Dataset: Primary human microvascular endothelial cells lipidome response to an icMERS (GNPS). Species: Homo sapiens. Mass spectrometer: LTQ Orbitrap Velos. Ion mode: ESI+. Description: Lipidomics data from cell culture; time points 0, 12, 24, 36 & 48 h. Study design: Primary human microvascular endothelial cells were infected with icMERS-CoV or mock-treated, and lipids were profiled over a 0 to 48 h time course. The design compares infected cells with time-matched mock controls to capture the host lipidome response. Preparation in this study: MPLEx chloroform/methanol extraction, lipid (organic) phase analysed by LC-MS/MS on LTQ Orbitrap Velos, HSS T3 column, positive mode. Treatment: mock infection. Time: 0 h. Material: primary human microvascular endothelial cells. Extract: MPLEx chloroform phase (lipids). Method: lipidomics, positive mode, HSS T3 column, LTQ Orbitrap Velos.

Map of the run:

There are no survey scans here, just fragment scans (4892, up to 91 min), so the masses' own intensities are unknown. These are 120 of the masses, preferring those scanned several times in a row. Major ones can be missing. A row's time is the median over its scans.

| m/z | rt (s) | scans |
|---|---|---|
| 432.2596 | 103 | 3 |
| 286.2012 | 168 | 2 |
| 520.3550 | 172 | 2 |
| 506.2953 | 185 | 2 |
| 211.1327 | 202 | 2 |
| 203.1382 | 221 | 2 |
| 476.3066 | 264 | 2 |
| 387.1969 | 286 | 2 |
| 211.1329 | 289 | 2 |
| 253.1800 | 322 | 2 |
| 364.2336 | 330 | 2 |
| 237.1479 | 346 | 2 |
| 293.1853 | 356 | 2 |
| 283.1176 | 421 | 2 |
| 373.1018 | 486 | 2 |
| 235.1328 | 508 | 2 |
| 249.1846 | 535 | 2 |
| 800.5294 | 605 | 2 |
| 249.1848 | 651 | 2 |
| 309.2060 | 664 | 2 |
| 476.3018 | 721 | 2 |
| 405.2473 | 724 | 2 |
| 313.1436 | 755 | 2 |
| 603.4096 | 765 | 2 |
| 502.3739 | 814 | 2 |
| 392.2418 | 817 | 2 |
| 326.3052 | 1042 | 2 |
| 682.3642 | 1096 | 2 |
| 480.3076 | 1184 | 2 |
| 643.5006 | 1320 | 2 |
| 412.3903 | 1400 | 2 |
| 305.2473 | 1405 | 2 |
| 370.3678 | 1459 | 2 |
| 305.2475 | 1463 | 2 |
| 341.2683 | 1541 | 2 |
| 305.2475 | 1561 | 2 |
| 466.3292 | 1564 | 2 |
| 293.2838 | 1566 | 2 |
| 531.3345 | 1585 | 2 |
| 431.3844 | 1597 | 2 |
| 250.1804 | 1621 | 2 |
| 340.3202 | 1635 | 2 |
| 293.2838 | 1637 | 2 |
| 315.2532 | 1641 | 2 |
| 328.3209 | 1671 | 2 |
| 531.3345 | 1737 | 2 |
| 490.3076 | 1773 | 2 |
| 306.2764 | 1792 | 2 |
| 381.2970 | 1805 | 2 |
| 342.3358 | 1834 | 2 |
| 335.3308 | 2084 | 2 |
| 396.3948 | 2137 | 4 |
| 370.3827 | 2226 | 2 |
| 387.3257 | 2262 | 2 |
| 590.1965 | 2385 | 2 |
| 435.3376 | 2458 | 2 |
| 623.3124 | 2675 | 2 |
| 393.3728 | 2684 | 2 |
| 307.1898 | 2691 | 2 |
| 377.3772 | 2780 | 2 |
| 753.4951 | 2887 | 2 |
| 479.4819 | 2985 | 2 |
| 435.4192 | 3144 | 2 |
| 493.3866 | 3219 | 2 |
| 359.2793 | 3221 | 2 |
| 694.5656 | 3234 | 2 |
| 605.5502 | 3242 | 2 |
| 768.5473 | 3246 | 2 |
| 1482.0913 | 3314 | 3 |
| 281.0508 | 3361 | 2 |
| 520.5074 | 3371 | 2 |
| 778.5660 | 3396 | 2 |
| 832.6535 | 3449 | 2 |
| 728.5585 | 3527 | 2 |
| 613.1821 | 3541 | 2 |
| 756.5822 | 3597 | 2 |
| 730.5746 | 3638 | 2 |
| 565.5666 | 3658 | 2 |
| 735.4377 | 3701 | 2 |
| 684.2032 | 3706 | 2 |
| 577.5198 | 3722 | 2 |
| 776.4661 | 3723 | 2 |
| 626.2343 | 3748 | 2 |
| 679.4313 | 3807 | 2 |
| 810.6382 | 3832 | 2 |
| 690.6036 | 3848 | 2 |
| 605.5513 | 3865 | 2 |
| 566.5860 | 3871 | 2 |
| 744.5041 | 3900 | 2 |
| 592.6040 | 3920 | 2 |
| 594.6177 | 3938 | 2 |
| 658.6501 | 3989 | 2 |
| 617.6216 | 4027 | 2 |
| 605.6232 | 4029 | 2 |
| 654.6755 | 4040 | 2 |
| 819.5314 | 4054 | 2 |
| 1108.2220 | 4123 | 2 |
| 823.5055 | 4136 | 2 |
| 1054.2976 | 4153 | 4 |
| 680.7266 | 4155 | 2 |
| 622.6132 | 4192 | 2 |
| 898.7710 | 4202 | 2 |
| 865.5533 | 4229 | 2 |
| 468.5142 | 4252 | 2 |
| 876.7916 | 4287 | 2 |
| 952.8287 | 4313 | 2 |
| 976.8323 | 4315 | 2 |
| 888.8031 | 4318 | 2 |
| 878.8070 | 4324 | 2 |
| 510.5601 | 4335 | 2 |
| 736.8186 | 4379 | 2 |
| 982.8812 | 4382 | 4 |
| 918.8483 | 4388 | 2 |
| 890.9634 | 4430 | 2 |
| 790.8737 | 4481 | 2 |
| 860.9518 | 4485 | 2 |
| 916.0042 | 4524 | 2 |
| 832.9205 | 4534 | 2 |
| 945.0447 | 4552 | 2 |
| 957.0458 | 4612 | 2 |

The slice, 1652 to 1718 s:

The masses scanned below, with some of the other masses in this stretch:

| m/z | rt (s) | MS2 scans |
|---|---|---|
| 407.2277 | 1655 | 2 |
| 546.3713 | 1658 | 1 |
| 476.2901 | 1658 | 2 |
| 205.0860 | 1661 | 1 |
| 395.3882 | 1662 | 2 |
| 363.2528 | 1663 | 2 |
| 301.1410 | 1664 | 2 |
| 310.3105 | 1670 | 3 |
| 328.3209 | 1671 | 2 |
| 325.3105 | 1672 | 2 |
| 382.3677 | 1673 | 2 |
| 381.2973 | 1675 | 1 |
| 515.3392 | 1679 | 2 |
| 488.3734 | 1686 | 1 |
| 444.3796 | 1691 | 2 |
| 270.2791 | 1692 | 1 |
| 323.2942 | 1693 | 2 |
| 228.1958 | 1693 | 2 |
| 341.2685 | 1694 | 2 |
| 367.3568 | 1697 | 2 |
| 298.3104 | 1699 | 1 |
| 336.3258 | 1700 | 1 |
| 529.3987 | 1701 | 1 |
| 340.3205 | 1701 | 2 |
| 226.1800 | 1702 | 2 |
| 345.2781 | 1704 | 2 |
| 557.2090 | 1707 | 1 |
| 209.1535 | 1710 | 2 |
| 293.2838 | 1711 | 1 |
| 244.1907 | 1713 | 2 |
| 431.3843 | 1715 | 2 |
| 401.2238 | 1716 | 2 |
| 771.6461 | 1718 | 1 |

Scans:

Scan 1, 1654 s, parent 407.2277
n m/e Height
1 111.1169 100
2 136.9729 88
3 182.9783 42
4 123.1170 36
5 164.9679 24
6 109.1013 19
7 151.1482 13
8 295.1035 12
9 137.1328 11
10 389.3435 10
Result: Ion C20H39O4S2+, likely [M+H]+ of C20H38O4S2; structure open.
Peak assignments:
  m/z 109.1013 C8H13+
  m/z 111.1169 C8H15+
  m/z 123.1170 C9H15+
  m/z 136.9729 C3H5O2S2+
  m/z 137.1328 C10H17+
  m/z 151.1482 C11H19+
  m/z 164.9679 C4H5O3S2+
  m/z 182.9783 C4H7O4S2+
  m/z 295.1035 C12H23O4S2+

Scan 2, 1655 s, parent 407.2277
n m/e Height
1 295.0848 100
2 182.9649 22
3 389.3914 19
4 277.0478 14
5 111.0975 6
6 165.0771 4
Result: Tentative composition C20H39O4S2+. A better scan would help confirm this. Much of the strong signal is not assigned to this ion.

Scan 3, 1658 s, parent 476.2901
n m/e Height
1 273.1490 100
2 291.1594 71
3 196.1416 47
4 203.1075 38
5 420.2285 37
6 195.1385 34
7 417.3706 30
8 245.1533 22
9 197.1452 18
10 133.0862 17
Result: Losses from the precursor: C4H8 to 420.2285. Low-mass fragments fit 133.0862 C6H13O3+. Possible markers: 133.0862 (polyethylene glycol unit). No formula scored well. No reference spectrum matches.

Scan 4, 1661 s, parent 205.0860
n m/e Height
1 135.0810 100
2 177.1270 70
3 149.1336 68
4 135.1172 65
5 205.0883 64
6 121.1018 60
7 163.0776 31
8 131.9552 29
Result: Tentative composition C12H13O3+. A better scan would help confirm this.

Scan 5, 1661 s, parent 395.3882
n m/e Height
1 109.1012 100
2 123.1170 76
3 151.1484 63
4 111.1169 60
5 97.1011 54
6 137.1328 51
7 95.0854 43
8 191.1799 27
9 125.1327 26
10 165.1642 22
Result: Ion C26H51O2+, likely [M+H]+ of C26H50O2; structure open.
Peak assignments:
  m/z 95.0854 C7H11+
  m/z 97.1011 C7H13+
  m/z 109.1012 C8H13+
  m/z 111.1169 C8H15+
  m/z 123.1170 C9H15+
  m/z 125.1327 C9H17+
  m/z 137.1328 C10H17+
  m/z 151.1484 C11H19+
  m/z 165.1642 C12H21+
  m/z 191.1799 C14H23+

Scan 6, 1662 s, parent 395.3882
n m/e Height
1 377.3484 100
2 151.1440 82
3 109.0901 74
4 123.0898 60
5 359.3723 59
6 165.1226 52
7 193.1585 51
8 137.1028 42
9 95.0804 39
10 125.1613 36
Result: Composition C26H51O2+; not identified further. A better scan would help confirm this. Much of the strong signal is not assigned to this ion.

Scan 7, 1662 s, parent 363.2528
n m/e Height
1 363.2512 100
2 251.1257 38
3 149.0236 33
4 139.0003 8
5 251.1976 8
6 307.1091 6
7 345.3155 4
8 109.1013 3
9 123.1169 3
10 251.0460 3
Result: [M+Na]+ of C20H36O4; probably Bis(2-ethylhexyl), CCCCC(CC)COC(=O)C=CC(=O)OCC(CC)CCCC or a near isomer. Likely class: Fatty Acyls.
Peak assignments:
  m/z 109.1013 C8H13+
  m/z 123.1169 C9H15+
  m/z 139.0003 C4H4NaO4+
  m/z 251.1257 C12H20NaO4+
  m/z 251.1976 C14H28NaO2+
  m/z 363.2512 precursor
Ranked candidates for C20H36O4 [M+Na]+:
  Bis(2-ethylhexyl), CCCCC(CC)COC(=O)C=CC(=O)OCC(CC)CCCC (0.36)
  2-Butenedioic acid (2Z)-, dioctyl ester, CCCCCCCCOC(=O)C=CC(=O)OCCCCCCCC (0.07)
  bis(6-methylheptyl) (Z)-but-2-enedioate, CC(C)CCCCCOC(=O)C=CC(=O)OCCCCCC(C)C (0.03)
  something else (0.54)

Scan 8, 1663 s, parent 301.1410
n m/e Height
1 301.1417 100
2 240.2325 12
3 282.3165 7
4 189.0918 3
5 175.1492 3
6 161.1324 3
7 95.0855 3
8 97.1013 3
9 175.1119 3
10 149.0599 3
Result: Composition C16H22NaO4+; not identified further. A better scan would help confirm this.

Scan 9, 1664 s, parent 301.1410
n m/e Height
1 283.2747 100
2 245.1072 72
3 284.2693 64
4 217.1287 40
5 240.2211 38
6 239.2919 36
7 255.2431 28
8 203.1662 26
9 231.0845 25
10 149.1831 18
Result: Composition C16H22NaO4+; not identified further. A better scan would help confirm this. Much of the strong signal is not assigned to this ion.

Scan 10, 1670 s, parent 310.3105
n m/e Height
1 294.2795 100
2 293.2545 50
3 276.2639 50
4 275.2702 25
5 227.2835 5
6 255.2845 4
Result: Tentative composition C20H40NO+.

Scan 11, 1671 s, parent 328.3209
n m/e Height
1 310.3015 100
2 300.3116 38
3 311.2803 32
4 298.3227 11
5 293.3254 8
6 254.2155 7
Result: Tentative composition C20H42NO2+. Much of the strong signal is not assigned to this ion.

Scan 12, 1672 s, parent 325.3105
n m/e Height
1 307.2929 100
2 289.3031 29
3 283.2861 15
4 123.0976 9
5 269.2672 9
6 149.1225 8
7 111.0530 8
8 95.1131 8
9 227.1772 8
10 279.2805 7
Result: Composition C21H41O2+; not identified further. A better scan would help confirm this. Much of the strong signal is not assigned to this ion.

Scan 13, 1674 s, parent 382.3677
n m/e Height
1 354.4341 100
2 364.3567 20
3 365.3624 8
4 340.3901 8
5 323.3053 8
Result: Tentative composition C24H48NO2+. Much of the strong signal is not assigned to this ion.

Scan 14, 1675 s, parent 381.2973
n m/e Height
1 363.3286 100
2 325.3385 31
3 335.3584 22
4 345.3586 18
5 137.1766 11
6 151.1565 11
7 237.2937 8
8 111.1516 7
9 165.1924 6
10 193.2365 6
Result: Tentative composition C21H42NaO4+. A better scan would help confirm this. Much of the strong signal is not assigned to this ion.

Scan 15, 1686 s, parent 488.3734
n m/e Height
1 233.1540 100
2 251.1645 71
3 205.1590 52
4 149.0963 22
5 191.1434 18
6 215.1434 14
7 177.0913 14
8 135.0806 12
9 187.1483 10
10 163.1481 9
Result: Composition C30H50NO4+; not identified further.
Peak assignments:
  m/z 135.0806 C9H11O+
  m/z 149.0963 C10H13O+
  m/z 163.1481 C12H19+
  m/z 177.0913 C11H13O2+
  m/z 187.1483 C14H19+
  m/z 191.1434 C13H19O+
  m/z 205.1590 C14H21O+
  m/z 215.1434 C15H19O+
  m/z 233.1540 C15H21O2+
  m/z 251.1645 C15H23O3+

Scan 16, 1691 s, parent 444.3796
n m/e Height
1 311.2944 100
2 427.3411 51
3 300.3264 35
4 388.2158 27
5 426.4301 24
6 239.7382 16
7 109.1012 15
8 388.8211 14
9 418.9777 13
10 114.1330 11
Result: Low-mass fragments fit 109.1012 C8H13+. Ranked ion formulas (unconfirmed): C24H50N3O4+, score 0.32. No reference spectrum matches.

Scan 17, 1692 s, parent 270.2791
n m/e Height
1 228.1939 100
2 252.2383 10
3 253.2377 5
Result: Tentative composition C17H36NO+. Much of the strong signal is not assigned to this ion.

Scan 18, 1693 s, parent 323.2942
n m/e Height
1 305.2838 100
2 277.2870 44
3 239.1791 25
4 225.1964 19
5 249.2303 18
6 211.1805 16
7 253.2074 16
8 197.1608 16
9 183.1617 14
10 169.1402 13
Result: Composition C21H39O2+; not identified further. Much of the strong signal is not assigned to this ion.

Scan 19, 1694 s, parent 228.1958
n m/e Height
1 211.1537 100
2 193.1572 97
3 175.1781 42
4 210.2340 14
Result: Composition C13H26NO2+; not identified further. A better scan would help confirm this. Much of the strong signal is not assigned to this ion.

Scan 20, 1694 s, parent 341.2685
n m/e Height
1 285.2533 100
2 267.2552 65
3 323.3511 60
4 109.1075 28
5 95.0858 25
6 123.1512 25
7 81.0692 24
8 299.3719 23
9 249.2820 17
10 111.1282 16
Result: Tentative composition C20H37O4+. Much of the strong signal is not assigned to this ion.

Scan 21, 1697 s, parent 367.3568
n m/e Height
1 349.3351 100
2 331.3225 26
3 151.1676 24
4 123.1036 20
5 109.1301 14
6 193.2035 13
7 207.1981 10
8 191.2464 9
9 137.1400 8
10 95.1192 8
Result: Tentative composition C24H47O2+. Much of the strong signal is not assigned to this ion.

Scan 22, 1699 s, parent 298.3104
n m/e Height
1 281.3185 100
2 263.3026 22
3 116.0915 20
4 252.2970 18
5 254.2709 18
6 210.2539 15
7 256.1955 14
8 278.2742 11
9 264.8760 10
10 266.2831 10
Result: Tentative composition C19H40NO+.

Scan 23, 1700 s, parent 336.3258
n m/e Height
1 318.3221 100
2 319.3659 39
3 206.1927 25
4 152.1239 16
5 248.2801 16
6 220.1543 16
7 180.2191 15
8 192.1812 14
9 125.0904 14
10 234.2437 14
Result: Composition C22H42NO+; not identified further. A better scan would help confirm this. Much of the strong signal is not assigned to this ion.

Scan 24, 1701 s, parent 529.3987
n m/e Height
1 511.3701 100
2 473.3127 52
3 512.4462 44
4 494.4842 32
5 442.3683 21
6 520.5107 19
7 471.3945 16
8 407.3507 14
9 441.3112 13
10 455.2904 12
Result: Tentative composition C32H53N2O4+. A better scan would help confirm this.

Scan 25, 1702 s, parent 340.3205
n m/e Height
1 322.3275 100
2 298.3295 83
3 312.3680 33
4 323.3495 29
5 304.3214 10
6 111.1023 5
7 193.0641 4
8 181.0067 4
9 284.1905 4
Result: Composition C21H42NO2+; not identified further. A better scan would help confirm this. Much of the strong signal is not assigned to this ion.

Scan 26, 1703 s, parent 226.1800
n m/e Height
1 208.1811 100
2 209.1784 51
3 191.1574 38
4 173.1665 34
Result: Tentative composition C13H24NO2+. A better scan would help confirm this. Much of the strong signal is not assigned to this ion.

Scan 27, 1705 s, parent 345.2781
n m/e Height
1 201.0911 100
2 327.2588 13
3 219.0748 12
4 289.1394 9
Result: Composition C23H37O2+; not identified further. A better scan would help confirm this. Much of the strong signal is not assigned to this ion.

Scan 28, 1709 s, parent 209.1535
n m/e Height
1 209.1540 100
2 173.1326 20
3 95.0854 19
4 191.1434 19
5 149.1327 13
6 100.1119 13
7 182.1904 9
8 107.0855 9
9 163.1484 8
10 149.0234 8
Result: Ion C13H21O2+, likely [M+H]+ of C13H20O2; structure open.
Peak assignments:
  m/z 95.0854 C7H11+
  m/z 107.0855 C8H11+
  m/z 149.1327 C11H17+ (loss of C2H4O2)
  m/z 163.1484 C12H19+ (loss of CH2O2)
  m/z 173.1326 C13H17+ (loss of 2 H2O)
  m/z 191.1434 C13H19O+ (loss of H2O)
  m/z 209.1540 precursor

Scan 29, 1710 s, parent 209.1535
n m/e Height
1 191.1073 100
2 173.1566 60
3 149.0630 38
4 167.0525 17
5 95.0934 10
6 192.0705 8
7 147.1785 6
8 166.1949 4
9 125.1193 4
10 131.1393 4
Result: Composition C13H21O2+; not identified further. A better scan would help confirm this. Much of the strong signal is not assigned to this ion.

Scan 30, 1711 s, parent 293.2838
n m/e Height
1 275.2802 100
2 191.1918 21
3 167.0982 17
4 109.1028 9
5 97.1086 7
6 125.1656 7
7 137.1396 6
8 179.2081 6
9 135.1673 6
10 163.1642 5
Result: Composition C20H37O+; not identified further. A better scan would help confirm this. Much of the strong signal is not assigned to this ion.

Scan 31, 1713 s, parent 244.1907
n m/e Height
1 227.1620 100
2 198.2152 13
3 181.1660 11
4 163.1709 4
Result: Composition C13H26NO3+; not identified further.

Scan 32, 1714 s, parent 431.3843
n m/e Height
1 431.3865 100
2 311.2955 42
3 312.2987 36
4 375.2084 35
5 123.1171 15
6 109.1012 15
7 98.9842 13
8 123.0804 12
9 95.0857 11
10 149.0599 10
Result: Low-mass fragments fit 123.1171 C9H15+, 123.0804 C8H11O+, 109.1012 C8H13+, 95.0857 C7H11+. No formula scored well. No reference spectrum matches.

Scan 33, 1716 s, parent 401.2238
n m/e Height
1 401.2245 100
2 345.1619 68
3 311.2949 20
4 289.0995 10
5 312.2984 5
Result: Losses from the precursor: C4H8 to 345.1619. Ranked ion formulas (unconfirmed): C24H34O3P+, score 0.14. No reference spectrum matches.

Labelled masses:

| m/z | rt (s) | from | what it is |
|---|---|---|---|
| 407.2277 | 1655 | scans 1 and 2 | probably C20H38O4S2 [M+H]+ |
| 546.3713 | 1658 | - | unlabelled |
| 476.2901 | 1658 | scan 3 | unlabelled |
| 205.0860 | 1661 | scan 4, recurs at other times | tentatively C12H13O3+ (perhaps background, or a peak's tail) |
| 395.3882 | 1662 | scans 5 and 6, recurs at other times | probably C26H50O2 [M+H]+ (perhaps background, or a peak's tail) |
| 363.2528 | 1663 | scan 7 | likely Bis(2-ethylhexyl) or an isomer, C20H36O4 [M+Na]+, usually a lab contaminant |
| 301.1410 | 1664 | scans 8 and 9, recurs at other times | probably C16H22NaO4+ (perhaps background, or a peak's tail) |
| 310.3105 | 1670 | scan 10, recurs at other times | tentatively C20H40NO+ (perhaps background, or a peak's tail) |
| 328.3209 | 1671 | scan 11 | tentatively C20H42NO2+ (the spectrum may be mixed) |
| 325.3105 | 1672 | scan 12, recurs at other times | probably C21H41O2+ (the spectrum may be mixed) (perhaps background, or a peak's tail) |
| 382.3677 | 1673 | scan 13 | tentatively C24H48NO2+ (the spectrum may be mixed) |
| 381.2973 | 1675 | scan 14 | tentatively C21H42NaO4+ (the spectrum may be mixed) |
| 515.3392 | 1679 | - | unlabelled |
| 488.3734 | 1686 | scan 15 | C30H50NO4+ |
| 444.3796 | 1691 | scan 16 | unlabelled |
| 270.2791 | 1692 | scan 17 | tentatively C17H36NO+ (the spectrum may be mixed) |
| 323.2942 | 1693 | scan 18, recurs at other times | probably C21H39O2+ (the spectrum may be mixed) (perhaps background, or a peak's tail) |
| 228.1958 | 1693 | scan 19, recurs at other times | probably C13H26NO2+ (the spectrum may be mixed) (perhaps background, or a peak's tail) |
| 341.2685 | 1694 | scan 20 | tentatively C20H37O4+ (the spectrum may be mixed) |
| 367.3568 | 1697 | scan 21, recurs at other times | tentatively C24H47O2+ (the spectrum may be mixed) (perhaps background, or a peak's tail) |
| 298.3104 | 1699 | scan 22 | tentatively C19H40NO+ |
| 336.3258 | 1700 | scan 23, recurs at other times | probably C22H42NO+ (the spectrum may be mixed) (perhaps background, or a peak's tail) |
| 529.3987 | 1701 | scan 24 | tentatively C32H53N2O4+ |
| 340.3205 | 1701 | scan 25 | probably C21H42NO2+ (the spectrum may be mixed) |
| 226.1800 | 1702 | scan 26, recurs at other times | tentatively C13H24NO2+ (the spectrum may be mixed) (perhaps background, or a peak's tail) |
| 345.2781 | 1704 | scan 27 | probably C23H37O2+ (the spectrum may be mixed) |
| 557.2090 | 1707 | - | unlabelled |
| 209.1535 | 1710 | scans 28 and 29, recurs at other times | probably C13H20O2 [M+H]+ (perhaps background, or a peak's tail) |
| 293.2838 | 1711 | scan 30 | probably C20H37O+ (the spectrum may be mixed) |
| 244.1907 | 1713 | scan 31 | probably C13H26NO3+ |
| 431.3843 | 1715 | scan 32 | unlabelled |
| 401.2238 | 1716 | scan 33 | unlabelled |
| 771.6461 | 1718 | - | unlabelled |